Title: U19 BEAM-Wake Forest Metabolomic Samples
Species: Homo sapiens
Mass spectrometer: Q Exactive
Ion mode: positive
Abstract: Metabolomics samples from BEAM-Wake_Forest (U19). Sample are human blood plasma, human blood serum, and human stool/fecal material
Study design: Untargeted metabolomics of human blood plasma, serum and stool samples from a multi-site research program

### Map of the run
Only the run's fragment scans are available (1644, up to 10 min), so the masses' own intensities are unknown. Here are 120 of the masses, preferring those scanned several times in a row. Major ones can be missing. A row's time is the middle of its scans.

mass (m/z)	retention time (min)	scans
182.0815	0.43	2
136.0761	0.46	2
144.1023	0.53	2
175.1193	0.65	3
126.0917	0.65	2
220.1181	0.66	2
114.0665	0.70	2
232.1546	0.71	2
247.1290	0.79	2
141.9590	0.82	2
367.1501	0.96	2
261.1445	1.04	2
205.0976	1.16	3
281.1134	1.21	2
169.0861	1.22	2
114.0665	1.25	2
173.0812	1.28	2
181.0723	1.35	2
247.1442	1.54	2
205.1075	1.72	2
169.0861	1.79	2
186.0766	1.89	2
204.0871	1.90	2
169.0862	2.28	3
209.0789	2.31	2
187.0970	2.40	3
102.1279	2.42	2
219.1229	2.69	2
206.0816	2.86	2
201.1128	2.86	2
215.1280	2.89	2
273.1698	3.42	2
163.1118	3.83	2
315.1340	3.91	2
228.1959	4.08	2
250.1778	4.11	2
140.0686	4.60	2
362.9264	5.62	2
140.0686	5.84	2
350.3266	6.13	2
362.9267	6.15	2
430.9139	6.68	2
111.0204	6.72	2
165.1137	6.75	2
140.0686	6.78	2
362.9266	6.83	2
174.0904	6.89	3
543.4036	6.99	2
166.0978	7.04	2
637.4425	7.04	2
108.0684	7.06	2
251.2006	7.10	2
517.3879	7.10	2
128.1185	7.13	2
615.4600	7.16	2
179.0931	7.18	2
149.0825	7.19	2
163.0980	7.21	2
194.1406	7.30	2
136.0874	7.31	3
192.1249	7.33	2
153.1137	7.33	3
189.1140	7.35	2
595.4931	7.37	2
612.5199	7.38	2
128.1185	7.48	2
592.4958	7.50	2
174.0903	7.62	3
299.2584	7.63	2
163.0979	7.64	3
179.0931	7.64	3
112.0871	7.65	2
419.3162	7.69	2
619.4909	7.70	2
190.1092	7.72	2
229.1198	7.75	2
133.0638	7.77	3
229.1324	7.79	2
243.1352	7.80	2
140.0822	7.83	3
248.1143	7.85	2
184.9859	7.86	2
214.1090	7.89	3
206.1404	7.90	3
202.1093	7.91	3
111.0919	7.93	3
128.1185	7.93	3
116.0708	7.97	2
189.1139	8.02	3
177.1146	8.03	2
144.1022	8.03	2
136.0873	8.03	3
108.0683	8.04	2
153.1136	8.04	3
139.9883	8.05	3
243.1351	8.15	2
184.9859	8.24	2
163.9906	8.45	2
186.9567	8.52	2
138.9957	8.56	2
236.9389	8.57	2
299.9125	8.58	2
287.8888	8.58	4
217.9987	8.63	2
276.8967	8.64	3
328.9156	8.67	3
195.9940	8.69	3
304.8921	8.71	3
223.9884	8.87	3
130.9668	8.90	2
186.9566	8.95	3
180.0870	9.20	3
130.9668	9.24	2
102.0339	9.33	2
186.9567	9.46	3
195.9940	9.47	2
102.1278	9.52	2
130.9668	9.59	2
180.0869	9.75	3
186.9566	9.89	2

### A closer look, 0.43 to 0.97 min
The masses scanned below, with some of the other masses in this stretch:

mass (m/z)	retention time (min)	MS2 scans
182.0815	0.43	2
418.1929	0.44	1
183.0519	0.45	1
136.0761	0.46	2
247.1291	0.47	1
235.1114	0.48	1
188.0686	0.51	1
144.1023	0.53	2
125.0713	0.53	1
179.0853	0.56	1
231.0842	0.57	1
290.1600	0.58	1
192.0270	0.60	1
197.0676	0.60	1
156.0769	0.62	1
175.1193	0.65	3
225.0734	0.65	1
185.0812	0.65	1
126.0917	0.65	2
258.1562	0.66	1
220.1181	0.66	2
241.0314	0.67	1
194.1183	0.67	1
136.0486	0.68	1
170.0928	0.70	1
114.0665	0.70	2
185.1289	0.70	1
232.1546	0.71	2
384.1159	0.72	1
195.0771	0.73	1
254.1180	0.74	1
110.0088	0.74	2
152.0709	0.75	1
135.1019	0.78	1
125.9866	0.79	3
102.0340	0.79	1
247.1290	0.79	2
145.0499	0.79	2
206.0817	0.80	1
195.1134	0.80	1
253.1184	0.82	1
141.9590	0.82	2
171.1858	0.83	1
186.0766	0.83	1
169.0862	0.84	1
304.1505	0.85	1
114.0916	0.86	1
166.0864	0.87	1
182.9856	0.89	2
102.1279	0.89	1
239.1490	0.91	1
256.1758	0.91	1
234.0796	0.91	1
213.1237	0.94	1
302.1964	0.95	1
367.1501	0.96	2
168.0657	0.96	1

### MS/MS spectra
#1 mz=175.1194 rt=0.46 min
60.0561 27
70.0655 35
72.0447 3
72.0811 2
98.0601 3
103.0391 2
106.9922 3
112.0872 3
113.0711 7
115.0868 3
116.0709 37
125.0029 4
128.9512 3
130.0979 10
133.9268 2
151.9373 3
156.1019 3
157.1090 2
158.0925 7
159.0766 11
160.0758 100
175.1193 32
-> The ion is C6H15N4O2+.

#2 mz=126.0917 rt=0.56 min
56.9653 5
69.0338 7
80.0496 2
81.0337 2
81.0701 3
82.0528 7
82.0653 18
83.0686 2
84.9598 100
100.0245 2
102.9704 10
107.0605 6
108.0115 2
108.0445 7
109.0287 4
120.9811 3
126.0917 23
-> The ion is C7H12NO+. This scan alone may not settle the call. Much of the strong signal is not assigned to this ion.

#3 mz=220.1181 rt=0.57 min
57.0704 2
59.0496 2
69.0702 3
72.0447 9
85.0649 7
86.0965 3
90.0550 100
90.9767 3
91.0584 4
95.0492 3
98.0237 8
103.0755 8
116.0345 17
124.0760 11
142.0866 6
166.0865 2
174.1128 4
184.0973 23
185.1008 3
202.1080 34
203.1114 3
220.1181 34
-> pantothenic acid, C9H17NO5, [M+H]+, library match (level 2). SMILES CC(C)(CO)C(O)C(=O)NCCC(=O)O.
Peak assignments: m/z 220.1181 precursor; m/z 202.1080 C9H16NO4+ (loss of H2O); m/z 184.0973 C9H14NO3+ (loss of 2 H2O); m/z 174.1128 C8H16NO3+ (loss of CH2O2); m/z 166.0865 C9H12NO2+ (loss of 3 H2O); m/z 142.0866 C7H12NO2+ (loss of C2H6O3); m/z 124.0760 C7H10NO+; m/z 116.0345 C4H6NO3+ (loss of C5H12O2); m/z 103.0755 C5H11O2+ (loss of C4H7NO3); m/z 98.0237 C4H4NO2+; m/z 95.0492 C6H7O+; m/z 90.0550 C3H8NO2+ (loss of C6H10O3); m/z 86.0965 C5H12N+ (loss of C4H6O5); m/z 85.0649 C5H9O+ (loss of C4H9NO4); m/z 72.0447 C3H6NO+ (loss of C6H12O4); m/z 69.0702 C5H9+ (loss of C4H9NO5); m/z 59.0496 C3H7O+ (loss of C6H11NO4); m/z 57.0704 C4H9+ (loss of C5H9NO5)

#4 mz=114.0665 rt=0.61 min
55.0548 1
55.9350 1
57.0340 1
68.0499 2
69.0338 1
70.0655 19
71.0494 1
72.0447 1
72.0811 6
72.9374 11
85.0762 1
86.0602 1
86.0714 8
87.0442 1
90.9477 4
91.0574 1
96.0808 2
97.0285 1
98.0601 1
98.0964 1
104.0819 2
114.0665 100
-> Tentative composition C4H8N3O+.

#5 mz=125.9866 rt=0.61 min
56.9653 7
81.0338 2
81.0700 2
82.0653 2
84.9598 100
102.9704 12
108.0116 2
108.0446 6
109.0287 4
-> Reads as calcium adduct ion (CaC3H4NO2+).

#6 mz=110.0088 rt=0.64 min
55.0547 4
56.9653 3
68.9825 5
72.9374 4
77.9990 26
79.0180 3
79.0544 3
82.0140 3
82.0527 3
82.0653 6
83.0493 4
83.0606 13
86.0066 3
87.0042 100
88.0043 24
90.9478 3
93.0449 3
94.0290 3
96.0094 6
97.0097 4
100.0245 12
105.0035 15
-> Reads as magnesium adduct ion (MgC3H4NO2+).

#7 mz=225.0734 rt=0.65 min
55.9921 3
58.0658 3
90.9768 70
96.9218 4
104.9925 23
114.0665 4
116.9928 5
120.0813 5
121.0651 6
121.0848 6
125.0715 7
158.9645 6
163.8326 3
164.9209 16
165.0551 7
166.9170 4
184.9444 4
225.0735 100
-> The ion is C9H14NaO5+. Another ion of the same compound would help confirm this.

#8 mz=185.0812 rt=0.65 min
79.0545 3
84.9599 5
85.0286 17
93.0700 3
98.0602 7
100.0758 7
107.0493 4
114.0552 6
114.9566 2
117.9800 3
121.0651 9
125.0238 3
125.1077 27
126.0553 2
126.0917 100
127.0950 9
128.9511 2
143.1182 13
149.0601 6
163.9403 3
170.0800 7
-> The ion is C9H13O4+. This scan alone may not settle the call. Much of the strong signal is not assigned to this ion.

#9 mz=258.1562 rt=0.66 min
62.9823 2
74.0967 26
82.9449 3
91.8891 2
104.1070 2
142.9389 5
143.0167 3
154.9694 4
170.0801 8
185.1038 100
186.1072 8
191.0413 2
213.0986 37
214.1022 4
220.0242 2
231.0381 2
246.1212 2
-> Precursor loses C2H7N to 213.0986. Small ions: 74.0967 C4H12N+.

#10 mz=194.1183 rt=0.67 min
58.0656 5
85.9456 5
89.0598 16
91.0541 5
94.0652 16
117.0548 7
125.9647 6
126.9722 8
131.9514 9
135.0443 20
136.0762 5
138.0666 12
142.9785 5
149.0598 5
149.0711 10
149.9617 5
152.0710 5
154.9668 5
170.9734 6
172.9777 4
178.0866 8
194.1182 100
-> Tentative composition C11H16NO2+. This scan alone may not settle the call.

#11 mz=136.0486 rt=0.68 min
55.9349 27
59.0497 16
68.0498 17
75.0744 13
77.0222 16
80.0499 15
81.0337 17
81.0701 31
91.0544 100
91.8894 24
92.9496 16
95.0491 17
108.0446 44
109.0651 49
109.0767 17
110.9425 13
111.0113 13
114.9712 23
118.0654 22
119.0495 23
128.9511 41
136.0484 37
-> Small ions: 81.0701 C6H9+, 68.0498 C4H6N+.

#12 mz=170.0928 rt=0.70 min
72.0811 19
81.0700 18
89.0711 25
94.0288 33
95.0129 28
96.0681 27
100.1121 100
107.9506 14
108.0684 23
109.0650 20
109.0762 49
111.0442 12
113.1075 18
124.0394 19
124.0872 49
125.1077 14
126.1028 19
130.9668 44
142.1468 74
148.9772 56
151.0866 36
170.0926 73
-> Ion C7H12N3O2+, likely [M+H]+ of C7H11N3O2; structure open.

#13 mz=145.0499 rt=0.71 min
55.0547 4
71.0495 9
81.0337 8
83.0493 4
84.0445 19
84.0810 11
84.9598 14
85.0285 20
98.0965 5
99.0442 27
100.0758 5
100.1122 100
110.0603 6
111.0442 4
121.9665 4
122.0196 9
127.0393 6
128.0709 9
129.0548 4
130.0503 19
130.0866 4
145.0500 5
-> Precursor loses CH2O2 to 99.0442, C2H4O2 to 85.0285. Small ions: 127.0393 C6H7O3+, 110.0603 C6H8NO+, 99.0442 C5H7O2+, 85.0285 C4H5O2+, 84.0445 C4H6NO+, 81.0337 C5H5O+, 71.0495 C4H7O+.

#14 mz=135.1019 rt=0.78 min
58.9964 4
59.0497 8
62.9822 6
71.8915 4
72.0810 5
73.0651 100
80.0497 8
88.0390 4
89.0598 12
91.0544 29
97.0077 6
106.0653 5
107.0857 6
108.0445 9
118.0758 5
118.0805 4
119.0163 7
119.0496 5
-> [M+H]+ of C6H14O3, probably 2-(2-Ethoxyethoxy)ethanol, CCOCCOCCO. This scan alone may not settle the call.
Peak assignments: m/z 89.0598 C4H9O2+ (loss of C2H6O); m/z 73.0651 C4H9O+ (loss of C2H6O2); m/z 59.0497 C3H7O+ (loss of C3H8O2)
Possible structures for C6H14O3 [M+H]+ (probability): 2-(2-Ethoxyethoxy)ethanol, CCOCCOCCO 0.78; not listed 0.22

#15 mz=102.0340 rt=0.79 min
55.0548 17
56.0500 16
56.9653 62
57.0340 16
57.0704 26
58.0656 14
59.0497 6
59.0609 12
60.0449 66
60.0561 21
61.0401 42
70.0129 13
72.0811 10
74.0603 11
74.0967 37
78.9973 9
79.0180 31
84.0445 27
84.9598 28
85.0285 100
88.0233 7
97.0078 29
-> Unassigned.

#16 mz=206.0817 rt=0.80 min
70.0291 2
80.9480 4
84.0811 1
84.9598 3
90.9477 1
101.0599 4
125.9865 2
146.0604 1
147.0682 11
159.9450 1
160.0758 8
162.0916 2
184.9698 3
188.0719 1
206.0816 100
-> Tentative composition C11H12NO3+.
Peak assignments: m/z 206.0816 precursor; m/z 188.0719 C11H10NO2+ (loss of H2O); m/z 162.0916 C10H12NO+ (loss of CO2); m/z 160.0758 C10H10NO+ (loss of CH2O2); m/z 147.0682 C9H9NO+•; m/z 146.0604 C9H8NO+ (loss of C2H4O2); m/z 101.0599 C5H9O2+ (loss of C6H3NO); m/z 70.0291 C3H4NO+ (loss of C8H8O2)
Possible structures for C11H11NO3 [M+H]+ (probability): 5-hydroxy-1,2-dimethylindole-3-carboxylic acid, Cc1c(C(=O)O)c2cc(O)ccc2n1C 0.08; 5-methoxy-3-methyl-1H-indole-2-carboxylic acid, COc1ccc2[nH]c(C(=O)O)c(C)c2c1 0.06; not listed 0.86

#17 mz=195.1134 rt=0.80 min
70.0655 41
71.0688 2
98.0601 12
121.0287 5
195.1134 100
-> [M+H]+ of C10H14N2O2; a weak lead is O=C1C2CCCN2C(=O)C2CCCN12 or something close to it.
Peak assignments: m/z 195.1134 precursor; m/z 121.0287 C7H5O2+ (loss of C3H10N2); m/z 98.0601 C5H8NO+ (loss of C5H7NO); m/z 70.0655 C4H8N+ (loss of C6H7NO2)

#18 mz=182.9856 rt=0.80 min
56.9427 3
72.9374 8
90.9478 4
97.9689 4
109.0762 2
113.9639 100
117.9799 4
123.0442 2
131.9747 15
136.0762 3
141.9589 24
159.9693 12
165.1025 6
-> Likely inorganic or metal-containing ion.

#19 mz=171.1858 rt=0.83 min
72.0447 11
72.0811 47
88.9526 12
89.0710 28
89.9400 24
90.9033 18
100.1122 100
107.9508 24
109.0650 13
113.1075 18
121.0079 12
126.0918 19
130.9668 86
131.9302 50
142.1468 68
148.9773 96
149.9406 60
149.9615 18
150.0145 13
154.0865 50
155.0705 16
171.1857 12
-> Tentative composition C10H23N2+. This scan alone may not settle the call. Much of the strong signal is not assigned to this ion.

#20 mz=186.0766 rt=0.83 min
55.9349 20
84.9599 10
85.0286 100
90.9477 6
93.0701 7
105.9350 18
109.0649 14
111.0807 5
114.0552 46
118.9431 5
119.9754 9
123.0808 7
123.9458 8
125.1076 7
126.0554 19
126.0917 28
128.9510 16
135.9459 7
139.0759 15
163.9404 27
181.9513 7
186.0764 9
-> Tentative composition C8H12NO4+. This spectrum alone may not be enough to confirm it.
Peak assignments: m/z 186.0764 precursor; m/z 126.0554 C6H8NO2+ (loss of C2H4O2); m/z 114.0552 C5H8NO2+ (loss of C3H4O2); m/z 111.0807 C7H11O+ (loss of CHNO3); m/z 109.0649 C7H9O+ (loss of CH3NO3); m/z 93.0701 C7H9+ (loss of CH3NO4); m/z 85.0286 C4H5O2+ (loss of C4H7NO2)

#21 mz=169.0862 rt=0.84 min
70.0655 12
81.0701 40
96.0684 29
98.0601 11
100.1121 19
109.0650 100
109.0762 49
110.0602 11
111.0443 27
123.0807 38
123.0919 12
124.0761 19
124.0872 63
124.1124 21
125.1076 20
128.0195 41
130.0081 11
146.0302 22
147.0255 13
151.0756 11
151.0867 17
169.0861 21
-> Precursor loses H2O to 151.0756, CH2O2 to 123.0807, C2H4O2 to 109.0650. Small ions: 151.0756 C9H11O2+, 124.0872 C6H10N3+, 124.0761 C7H10NO+, 123.0919 C7H11N2+, 123.0807 C8H11O+, 111.0443 C6H7O2+, 110.0602 C6H8NO+, 109.0762 C6H9N2+, 109.0650 C7H9O+, 98.0601 C5H8NO+, 81.0701 C6H9+.

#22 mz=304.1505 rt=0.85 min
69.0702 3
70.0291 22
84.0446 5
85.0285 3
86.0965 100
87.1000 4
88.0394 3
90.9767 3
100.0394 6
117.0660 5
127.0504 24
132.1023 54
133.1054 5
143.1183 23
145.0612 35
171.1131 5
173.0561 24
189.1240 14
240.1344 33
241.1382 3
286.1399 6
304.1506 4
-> Ion C12H22N3O6+, likely [M+H]+ of C12H21N3O6; structure open.
Peak assignments: m/z 304.1506 precursor; m/z 286.1399 C12H20N3O5+ (loss of H2O); m/z 240.1344 C11H18N3O3+ (loss of CH2O2 + H2O); m/z 189.1240 C8H17N2O3+ (loss of C4H5NO3); m/z 173.0561 C6H9N2O4+ (loss of C6H13NO2); m/z 171.1131 C8H15N2O2+ (loss of C4H7NO4); m/z 145.0612 C5H9N2O3+ (loss of C7H13NO3); m/z 143.1183 C7H15N2O+ (loss of C5H7NO5); m/z 132.1023 C6H14NO2+ (loss of C6H8N2O4); m/z 127.0504 C5H7N2O2+ (loss of C7H15NO4); m/z 117.0660 C4H9N2O2+ (loss of C8H13NO4); m/z 100.0394 C4H6NO2+; m/z 86.0965 C5H12N+; m/z 84.0446 C4H6NO+; m/z 70.0291 C3H4NO+
Possible structures for C12H21N3O6 [M+H]+ (probability): Asp-Gly-Leu, CC(C)CC(NC(=O)CNC(=O)C(N)CC(=O)O)C(=O)O 0.16; Asp-Gly-Ile, CCC(C)C(NC(=O)CNC(=O)C(N)CC(=O)O)C(=O)O 0.09; not listed 0.75

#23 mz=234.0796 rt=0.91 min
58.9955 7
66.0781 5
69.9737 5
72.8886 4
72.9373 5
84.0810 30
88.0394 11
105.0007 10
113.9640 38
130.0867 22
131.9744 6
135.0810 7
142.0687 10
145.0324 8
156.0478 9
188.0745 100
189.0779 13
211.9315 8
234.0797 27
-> Ion C9H16NO4S+, likely [M+H]+ of C9H15NO4S; structure open. Class: Carboxylic acids and derivatives.
Peak assignments: m/z 234.0797 precursor; m/z 188.0745 C8H14NO2S+ (loss of CH2O2); m/z 156.0478 C7H10NOS+ (loss of C2H6O3); m/z 145.0324 C6H9O2S+ (loss of C3H7NO2); m/z 142.0687 C7H12NS+ (loss of C2H4O4); m/z 135.0810 C9H11O+; m/z 131.9744 C3H2NO3S+ (loss of C6H14O); m/z 130.0867 C6H12NO2+ (loss of C3H4O2S); m/z 113.9640 C3NO2S+; m/z 105.0007 C3H5O2S+ (loss of C6H11NO2); m/z 88.0394 C3H6NO2+ (loss of C6H10O2S); m/z 84.0810 C5H10N+ (loss of C4H6O4S); m/z 69.9737 C2NS+ (loss of C7H16O4); m/z 58.9955 C2H3S+ (loss of C7H13NO4)
Possible structures for C9H15NO4S [M+H]+ (probability): CC(C)CC1(C(=O)O)NC(C(=O)O)CS1 (in silico) 0.16; not listed 0.84

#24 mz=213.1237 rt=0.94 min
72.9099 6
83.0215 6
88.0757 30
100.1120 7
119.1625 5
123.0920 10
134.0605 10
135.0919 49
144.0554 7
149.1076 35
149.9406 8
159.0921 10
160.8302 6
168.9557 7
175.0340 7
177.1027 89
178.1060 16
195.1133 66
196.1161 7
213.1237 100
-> Ion C10H17N2O3+, likely [M+H]+ of C10H16N2O3; structure open.
Peak assignments: m/z 213.1237 precursor; m/z 195.1133 C10H15N2O2+ (loss of H2O); m/z 177.1027 C10H13N2O+ (loss of 2 H2O); m/z 159.0921 C10H11N2+ (loss of 3 H2O); m/z 149.1076 C9H13N2+ (loss of CH2O2 + H2O); m/z 135.0919 C8H11N2+ (loss of C2H6O3); m/z 134.0605 C8H8NO+; m/z 123.0920 C7H11N2+ (loss of C3H6O3); m/z 100.1120 C6H14N+ (loss of C4H3NO3); m/z 88.0757 C4H10NO+ (loss of C6H7NO2)
Possible structures for C10H16N2O3 [M+H]+ (probability): Cc1cnc(C)c(CC(O)C(O)CO)n1 (in silico) 0.08; 4-(5,6-dimethylpyrazin-2-yl)butane-1,2,3-triol, Cc1ncc(CC(O)C(O)CO)nc1C 0.07; Cc1cnc(CC(O)C(O)CO)c(C)n1 (in silico) 0.04; not listed 0.81

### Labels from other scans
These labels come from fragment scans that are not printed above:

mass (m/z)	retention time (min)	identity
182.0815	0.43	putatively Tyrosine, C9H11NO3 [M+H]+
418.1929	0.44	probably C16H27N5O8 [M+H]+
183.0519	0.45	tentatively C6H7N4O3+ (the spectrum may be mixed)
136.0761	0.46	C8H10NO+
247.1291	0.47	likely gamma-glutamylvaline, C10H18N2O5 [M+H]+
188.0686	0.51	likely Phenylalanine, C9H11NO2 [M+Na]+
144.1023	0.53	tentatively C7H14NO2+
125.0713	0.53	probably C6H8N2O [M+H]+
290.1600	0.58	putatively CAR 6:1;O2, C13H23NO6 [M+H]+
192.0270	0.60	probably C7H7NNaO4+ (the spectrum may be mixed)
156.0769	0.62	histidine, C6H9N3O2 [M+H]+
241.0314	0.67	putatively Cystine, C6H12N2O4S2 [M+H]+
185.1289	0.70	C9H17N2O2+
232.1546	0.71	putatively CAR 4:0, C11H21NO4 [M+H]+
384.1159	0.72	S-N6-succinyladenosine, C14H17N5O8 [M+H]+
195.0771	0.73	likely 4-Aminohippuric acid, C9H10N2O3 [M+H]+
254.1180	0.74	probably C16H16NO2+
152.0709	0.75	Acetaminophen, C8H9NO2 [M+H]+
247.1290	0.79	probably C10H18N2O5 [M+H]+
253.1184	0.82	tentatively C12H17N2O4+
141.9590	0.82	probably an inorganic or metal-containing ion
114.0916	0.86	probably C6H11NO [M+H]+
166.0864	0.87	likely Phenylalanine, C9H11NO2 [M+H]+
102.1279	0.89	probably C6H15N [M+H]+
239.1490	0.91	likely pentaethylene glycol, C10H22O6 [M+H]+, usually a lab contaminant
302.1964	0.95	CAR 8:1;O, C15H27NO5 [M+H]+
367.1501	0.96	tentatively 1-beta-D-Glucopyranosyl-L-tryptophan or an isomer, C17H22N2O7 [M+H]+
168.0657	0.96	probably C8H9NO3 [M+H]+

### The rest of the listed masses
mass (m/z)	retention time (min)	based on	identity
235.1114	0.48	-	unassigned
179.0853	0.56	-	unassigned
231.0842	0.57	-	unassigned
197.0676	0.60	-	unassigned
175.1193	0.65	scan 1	probably C6H15N4O2+
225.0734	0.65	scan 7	probably C9H14NaO5+
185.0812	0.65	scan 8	probably C9H13O4+ (the spectrum may be mixed)
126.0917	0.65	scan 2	probably C7H12NO+ (the spectrum may be mixed)
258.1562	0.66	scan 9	unassigned
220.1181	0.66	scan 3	putatively pantothenic acid, C9H17NO5 [M+H]+
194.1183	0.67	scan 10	tentatively C11H16NO2+
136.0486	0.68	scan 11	unassigned
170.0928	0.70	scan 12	probably C7H11N3O2 [M+H]+
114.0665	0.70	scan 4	tentatively C4H8N3O+
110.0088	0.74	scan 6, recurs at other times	probably a magnesium adduct ion (perhaps background, or a peak's tail)
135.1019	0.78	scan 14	likely 2-(2-Ethoxyethoxy)ethanol, C6H14O3 [M+H]+, usually a lab contaminant
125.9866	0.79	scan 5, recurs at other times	probably a calcium adduct ion (perhaps background, or a peak's tail)
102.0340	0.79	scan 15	unassigned
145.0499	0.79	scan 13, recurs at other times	unassigned (perhaps background, or a peak's tail)
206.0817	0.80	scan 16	tentatively C11H12NO3+
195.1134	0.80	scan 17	tentatively O=C1C2CCCN2C(=O)C2CCCN12 or an isomer, C10H14N2O2 [M+H]+
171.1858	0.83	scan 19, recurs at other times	tentatively C10H23N2+ (the spectrum may be mixed) (perhaps background, or a peak's tail)
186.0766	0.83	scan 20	tentatively C8H12NO4+
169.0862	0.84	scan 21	unassigned
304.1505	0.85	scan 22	probably C12H21N3O6 [M+H]+
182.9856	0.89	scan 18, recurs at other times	probably an inorganic or metal-containing ion (perhaps background, or a peak's tail)
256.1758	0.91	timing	probably [M+NH4]+ of the molecule that gives 239.1490 (likely pentaethylene glycol), usually a lab contaminant
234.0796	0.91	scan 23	probably C9H15NO4S [M+H]+
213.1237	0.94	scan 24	probably C10H16N2O3 [M+H]+

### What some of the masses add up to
- At 0.91 min, 2 masses probably come from one molecule, likely pentaethylene glycol (C10H22O6), usually a lab contaminant: 239.1490 [M+H]+ and 256.1758 [M+NH4]+.